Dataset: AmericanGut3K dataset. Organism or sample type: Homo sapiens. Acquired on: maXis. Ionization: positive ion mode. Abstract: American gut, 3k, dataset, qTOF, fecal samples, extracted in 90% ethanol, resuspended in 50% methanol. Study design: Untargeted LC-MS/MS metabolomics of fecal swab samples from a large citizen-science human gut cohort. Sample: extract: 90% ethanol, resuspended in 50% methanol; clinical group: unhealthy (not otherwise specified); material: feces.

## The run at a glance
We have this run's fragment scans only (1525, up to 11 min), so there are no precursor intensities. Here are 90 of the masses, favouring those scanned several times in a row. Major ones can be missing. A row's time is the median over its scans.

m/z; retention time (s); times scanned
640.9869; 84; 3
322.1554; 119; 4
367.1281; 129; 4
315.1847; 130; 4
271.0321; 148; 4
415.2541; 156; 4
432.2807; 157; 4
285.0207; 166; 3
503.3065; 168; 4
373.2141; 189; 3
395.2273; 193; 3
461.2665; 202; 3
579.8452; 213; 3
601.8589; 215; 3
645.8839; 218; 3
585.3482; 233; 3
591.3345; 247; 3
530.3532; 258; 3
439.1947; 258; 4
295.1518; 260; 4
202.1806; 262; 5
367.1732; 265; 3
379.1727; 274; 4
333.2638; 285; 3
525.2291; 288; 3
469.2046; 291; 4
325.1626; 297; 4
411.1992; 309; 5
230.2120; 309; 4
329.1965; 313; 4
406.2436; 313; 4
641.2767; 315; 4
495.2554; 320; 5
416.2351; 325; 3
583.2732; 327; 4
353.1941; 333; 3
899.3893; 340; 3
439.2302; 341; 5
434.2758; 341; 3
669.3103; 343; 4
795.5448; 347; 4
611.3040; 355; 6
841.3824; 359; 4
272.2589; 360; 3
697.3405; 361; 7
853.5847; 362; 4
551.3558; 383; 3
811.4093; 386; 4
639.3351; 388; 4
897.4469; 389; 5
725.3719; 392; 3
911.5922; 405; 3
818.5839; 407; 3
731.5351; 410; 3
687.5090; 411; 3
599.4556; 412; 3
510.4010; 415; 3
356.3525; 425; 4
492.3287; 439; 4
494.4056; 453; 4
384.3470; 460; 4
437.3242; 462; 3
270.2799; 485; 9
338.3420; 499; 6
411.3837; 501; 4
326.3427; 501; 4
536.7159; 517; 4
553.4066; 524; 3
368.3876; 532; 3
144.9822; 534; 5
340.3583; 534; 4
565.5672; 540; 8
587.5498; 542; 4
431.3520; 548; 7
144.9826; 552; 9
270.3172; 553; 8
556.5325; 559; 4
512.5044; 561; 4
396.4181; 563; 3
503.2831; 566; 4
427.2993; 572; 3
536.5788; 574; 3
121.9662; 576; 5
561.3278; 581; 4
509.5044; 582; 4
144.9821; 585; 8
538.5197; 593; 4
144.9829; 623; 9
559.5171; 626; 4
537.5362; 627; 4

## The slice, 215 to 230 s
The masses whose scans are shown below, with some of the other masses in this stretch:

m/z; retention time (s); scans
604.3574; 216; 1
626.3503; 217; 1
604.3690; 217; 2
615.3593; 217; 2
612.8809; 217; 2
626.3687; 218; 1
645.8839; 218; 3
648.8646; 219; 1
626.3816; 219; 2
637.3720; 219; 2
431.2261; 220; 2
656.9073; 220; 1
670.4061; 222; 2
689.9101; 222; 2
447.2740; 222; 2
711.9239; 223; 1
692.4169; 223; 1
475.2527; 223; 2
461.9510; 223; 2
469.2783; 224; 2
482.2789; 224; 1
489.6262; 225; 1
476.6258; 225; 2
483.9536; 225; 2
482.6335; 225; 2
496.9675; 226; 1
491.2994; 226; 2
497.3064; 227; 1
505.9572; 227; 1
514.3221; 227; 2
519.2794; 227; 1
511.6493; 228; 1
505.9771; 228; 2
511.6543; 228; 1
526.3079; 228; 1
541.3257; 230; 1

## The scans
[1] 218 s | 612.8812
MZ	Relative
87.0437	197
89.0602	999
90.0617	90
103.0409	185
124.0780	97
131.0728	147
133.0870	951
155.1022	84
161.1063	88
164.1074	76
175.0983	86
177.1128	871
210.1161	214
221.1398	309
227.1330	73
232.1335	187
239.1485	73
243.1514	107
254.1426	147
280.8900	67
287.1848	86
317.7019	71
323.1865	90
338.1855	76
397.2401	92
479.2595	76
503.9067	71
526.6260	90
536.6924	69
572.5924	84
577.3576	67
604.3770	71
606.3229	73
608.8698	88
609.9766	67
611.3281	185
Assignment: Small ions: 164.1074 C10H14NO+, 161.1063 C10H13N2+, 89.0602 C4H9O2+, 87.0437 C4H7O2+. No formula scored well. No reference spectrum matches.

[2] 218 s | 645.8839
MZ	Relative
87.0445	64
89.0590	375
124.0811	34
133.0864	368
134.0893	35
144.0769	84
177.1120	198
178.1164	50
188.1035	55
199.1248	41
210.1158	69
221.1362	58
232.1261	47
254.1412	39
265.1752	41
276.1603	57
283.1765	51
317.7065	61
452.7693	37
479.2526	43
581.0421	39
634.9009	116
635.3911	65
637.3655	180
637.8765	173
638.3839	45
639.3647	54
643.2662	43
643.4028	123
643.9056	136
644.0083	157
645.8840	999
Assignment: Small ions: 133.0864 C6H13O3+, 89.0590 C4H9O2+, 87.0445 C4H7O2+. No formula scored well. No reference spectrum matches.

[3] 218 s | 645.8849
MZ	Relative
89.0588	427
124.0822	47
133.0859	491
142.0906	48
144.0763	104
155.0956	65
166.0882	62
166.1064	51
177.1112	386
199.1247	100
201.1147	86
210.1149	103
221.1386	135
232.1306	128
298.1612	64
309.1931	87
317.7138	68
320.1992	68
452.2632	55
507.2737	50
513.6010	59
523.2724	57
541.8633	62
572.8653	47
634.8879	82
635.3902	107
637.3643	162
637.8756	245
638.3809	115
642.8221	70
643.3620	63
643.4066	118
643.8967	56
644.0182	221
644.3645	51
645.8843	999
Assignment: Small ions: 133.0859 C6H13O3+, 89.0588 C4H9O2+. No formula scored well. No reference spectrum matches.

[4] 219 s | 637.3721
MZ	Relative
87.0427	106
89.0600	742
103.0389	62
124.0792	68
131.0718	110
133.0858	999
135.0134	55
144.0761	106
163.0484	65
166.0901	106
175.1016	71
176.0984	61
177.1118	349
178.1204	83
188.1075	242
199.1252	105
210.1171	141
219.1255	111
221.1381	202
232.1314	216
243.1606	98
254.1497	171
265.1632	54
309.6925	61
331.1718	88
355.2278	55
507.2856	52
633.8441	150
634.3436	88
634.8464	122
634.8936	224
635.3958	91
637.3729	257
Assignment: Small ions: 144.0761 C5H10N3O2+, 103.0389 C4H7O3+, 89.0600 C4H9O2+. No formula scored well. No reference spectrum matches.

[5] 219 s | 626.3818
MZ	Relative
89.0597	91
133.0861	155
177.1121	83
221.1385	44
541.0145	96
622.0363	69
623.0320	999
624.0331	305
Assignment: Small ions: 133.0861 C6H13O3+, 89.0597 C4H9O2+. No formula scored well. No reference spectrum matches.

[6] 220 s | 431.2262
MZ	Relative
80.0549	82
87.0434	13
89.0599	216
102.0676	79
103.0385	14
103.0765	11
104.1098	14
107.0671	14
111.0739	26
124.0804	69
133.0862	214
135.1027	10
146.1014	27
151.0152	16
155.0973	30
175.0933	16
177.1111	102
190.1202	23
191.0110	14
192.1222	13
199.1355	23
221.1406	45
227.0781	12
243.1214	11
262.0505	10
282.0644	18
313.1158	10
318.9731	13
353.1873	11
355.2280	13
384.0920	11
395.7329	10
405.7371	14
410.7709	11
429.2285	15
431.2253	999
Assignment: Likely formula C19H36O9 ([M+Na]+, ion C19H36NaO9+). Another ion of the same compound would help confirm this.
Peaks: 431.2253 C19H36NaO9+ (precursor) | 243.1214 C12H19O5+ | 177.1111 C8H17O4+ | 133.0862 C6H13O3+ | 103.0385 C4H7O3+ | 89.0599 C4H9O2+ | 87.0434 C4H7O2+

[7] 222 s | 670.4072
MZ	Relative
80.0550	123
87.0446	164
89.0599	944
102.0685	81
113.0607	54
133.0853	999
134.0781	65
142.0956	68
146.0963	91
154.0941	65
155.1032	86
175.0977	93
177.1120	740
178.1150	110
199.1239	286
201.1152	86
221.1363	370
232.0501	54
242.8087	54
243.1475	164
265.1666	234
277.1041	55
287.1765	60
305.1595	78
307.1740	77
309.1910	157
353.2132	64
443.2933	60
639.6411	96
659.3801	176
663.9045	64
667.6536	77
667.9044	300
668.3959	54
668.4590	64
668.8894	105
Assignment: Small ions: 146.0963 C10H12N+, 89.0599 C4H9O2+, 87.0446 C4H7O2+. No formula scored well. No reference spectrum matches.

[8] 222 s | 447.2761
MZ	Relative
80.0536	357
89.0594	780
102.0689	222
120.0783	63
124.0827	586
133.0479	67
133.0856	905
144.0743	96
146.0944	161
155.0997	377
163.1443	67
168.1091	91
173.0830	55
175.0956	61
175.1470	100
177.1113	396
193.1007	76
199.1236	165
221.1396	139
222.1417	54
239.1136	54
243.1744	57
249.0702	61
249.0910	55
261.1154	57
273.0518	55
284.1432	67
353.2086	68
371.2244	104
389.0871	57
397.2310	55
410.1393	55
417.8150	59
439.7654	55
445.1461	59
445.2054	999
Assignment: Best ion formula, uncertain: C26H39O6+. A better scan would help confirm this.

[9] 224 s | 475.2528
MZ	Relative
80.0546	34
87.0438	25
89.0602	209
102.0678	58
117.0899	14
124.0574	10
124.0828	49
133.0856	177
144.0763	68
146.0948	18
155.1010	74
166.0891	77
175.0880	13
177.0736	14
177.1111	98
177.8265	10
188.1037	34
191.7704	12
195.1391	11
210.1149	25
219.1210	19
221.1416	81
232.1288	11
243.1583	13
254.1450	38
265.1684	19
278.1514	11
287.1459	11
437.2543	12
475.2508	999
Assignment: Best ion formula, uncertain: C21H40NaO10+. Another ion of the same compound would help confirm this.
Peaks: 475.2508 C21H40NaO10+ (precursor) | 287.1459 C12H24NaO6+ | 243.1583 C13H23O4+ | 219.1210 C10H19O5+ | 177.1111 C8H17O4+ | 133.0856 C6H13O3+ | 117.0899 C6H13O2+ | 89.0602 C4H9O2+ | 87.0438 C4H7O2+

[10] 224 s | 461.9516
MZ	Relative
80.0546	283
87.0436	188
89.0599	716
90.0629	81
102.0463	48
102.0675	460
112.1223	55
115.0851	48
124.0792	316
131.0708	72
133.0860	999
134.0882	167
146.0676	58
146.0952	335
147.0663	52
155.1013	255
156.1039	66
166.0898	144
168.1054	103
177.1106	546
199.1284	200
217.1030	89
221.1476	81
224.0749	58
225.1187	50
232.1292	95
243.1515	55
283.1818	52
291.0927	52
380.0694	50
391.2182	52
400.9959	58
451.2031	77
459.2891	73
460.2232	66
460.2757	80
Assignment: Small ions: 133.0860 C6H13O3+, 131.0708 C6H11O3+, 89.0599 C4H9O2+, 87.0436 C4H7O2+. No formula scored well. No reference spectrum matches.

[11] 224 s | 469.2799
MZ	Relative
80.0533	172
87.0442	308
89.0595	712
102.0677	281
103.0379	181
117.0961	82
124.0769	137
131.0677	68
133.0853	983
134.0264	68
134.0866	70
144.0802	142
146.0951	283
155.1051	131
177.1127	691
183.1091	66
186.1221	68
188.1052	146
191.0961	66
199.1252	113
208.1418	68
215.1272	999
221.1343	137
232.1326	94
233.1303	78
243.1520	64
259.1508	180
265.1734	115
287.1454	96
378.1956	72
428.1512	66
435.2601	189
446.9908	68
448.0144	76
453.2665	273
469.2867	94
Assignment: Best ion formula, uncertain: C25H41O8+. A better scan would help confirm this.
Peaks: 215.1272 C11H19O4+ | 177.1127 C8H17O4+ | 133.0853 C6H13O3+ | 103.0379 C4H7O3+ | 89.0595 C4H9O2+ | 87.0442 C4H7O2+

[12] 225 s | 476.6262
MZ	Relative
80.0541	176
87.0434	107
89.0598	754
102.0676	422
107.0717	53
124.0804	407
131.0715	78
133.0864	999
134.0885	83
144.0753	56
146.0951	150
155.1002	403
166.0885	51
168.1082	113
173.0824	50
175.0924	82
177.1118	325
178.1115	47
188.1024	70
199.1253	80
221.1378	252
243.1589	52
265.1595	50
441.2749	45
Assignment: Small ions: 133.0864 C6H13O3+, 89.0598 C4H9O2+, 87.0434 C4H7O2+. No formula scored well. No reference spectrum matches.

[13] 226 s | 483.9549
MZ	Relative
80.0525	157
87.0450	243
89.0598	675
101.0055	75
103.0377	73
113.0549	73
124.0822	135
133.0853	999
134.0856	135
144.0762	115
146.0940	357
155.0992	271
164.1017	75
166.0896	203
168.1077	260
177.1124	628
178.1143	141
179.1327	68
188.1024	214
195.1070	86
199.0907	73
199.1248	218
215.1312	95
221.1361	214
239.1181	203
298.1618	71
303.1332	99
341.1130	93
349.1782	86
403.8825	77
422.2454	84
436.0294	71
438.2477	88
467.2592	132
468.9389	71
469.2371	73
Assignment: Small ions: 144.0762 C5H10N3O2+, 103.0377 C4H7O3+, 89.0598 C4H9O2+. No formula scored well. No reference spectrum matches.

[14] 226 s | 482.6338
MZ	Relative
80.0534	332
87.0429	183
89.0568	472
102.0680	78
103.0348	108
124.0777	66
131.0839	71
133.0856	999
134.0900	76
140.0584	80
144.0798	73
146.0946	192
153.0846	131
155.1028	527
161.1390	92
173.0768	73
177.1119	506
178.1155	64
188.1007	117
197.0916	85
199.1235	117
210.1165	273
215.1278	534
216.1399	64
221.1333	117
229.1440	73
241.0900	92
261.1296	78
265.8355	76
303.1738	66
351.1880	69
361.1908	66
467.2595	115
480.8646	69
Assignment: Small ions: 161.1390 C6H17N4O+, 144.0798 C10H10N+, 87.0429 C4H7O2+. No formula scored well. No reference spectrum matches.

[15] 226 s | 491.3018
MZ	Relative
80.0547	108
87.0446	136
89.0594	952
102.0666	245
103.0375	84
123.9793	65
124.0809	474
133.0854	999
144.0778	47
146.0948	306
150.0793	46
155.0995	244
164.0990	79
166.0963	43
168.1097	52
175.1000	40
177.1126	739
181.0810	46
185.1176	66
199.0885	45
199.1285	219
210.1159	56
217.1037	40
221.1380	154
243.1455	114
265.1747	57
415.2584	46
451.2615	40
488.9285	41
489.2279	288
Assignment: Best ion formula, uncertain: C28H43O7+. A better scan would help confirm this.
Peaks: 185.1176 C10H17O3+ | 87.0446 C4H7O2+

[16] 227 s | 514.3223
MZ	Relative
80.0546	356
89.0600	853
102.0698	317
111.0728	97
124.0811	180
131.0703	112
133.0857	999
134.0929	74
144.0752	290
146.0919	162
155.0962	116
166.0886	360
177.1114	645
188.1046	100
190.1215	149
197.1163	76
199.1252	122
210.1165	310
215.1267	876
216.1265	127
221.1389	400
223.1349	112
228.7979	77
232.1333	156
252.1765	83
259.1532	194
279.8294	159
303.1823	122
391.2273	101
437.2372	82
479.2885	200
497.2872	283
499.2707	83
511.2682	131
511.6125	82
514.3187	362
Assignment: Likely formula C23H44O11 ([M+NH4]+, ion C23H48NO11+).
Peaks: 514.3187 C23H48NO11+ (precursor) | 437.2372 C20H37O10+ | 259.1532 C13H23O5+ | 232.1333 C14H18NO2+ | 223.1349 C16H17N+• | 221.1389 C10H21O5+ | 215.1267 C11H19O4+ | 197.1163 C11H17O3+ | 190.1215 C12H16NO+ | 177.1114 C8H17O4+ | 133.0857 C6H13O3+ | 131.0703 C6H11O3+ | 89.0600 C4H9O2+
Candidates for C23H44O11 [M+NH4]+, with the chance of each: O=C(O)CCCCCCCC(=O)OCCOCCOCCOCCOCCOCCOCCO (in silico) (0.18) | something else (0.82)

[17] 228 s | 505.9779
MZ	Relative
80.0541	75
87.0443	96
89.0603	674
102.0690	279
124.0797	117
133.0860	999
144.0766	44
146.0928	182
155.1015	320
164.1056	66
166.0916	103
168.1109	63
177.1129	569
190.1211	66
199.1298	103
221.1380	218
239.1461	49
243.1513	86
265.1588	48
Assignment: Small ions: 133.0860 C6H13O3+, 89.0603 C4H9O2+, 87.0443 C4H7O2+. No formula scored well. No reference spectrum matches.

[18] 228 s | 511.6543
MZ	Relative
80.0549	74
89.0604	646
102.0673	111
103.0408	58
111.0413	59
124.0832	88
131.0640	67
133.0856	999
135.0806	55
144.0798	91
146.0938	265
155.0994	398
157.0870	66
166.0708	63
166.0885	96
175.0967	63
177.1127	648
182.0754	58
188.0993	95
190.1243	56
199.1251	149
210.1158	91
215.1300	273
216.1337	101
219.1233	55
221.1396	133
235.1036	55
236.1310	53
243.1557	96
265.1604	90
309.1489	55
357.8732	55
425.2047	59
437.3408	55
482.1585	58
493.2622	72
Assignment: Small ions: 144.0798 C10H10N+, 135.0806 C9H11O+, 89.0604 C4H9O2+. No formula scored well. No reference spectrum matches.

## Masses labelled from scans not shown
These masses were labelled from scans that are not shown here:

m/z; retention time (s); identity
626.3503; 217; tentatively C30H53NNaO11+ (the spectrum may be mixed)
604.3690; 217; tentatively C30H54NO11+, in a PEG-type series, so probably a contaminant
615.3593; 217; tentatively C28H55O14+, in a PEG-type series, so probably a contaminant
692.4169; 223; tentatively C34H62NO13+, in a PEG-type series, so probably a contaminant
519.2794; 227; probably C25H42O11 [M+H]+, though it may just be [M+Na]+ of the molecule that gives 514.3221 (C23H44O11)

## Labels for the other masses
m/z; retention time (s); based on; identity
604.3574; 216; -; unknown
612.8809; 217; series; probably an ethoxylated polymer, one of a series with steps of C2H4O
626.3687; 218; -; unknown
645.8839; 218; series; probably an ethoxylated polymer, one of a series with steps of C2H4O
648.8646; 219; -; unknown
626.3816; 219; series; probably an ethoxylated polymer, one of a series with steps of C2H4O
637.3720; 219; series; probably an ethoxylated polymer, one of a series with steps of C2H4O
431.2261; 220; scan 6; probably C19H36O9 [M+Na]+
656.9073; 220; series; probably an ethoxylated polymer, one of a series with steps of C2H4O
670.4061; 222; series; probably an ethoxylated polymer, one of a series with steps of C2H4O
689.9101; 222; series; probably an ethoxylated polymer, one of a series with steps of C2H4O
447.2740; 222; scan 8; tentatively C26H39O6+, in a PEG-type series, so probably a contaminant
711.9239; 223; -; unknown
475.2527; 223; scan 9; tentatively C21H40NaO10+
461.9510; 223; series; probably an ethoxylated polymer, one of a series with steps of C2H4O
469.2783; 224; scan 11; tentatively C25H41O8+
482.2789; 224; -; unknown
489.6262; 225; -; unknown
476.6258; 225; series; probably an ethoxylated polymer, one of a series with steps of C2H4O
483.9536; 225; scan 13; unknown
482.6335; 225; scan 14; unknown
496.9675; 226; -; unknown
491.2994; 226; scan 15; tentatively C28H43O7+, in a PEG-type series, so probably a contaminant
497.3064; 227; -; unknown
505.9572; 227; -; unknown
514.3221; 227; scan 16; probably C23H44O11 [M+NH4]+
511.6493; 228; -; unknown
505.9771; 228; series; probably an ethoxylated polymer, one of a series with steps of C2H4O
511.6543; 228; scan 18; unknown
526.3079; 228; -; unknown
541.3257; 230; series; probably an ethoxylated polymer, one of a series with steps of C2H4O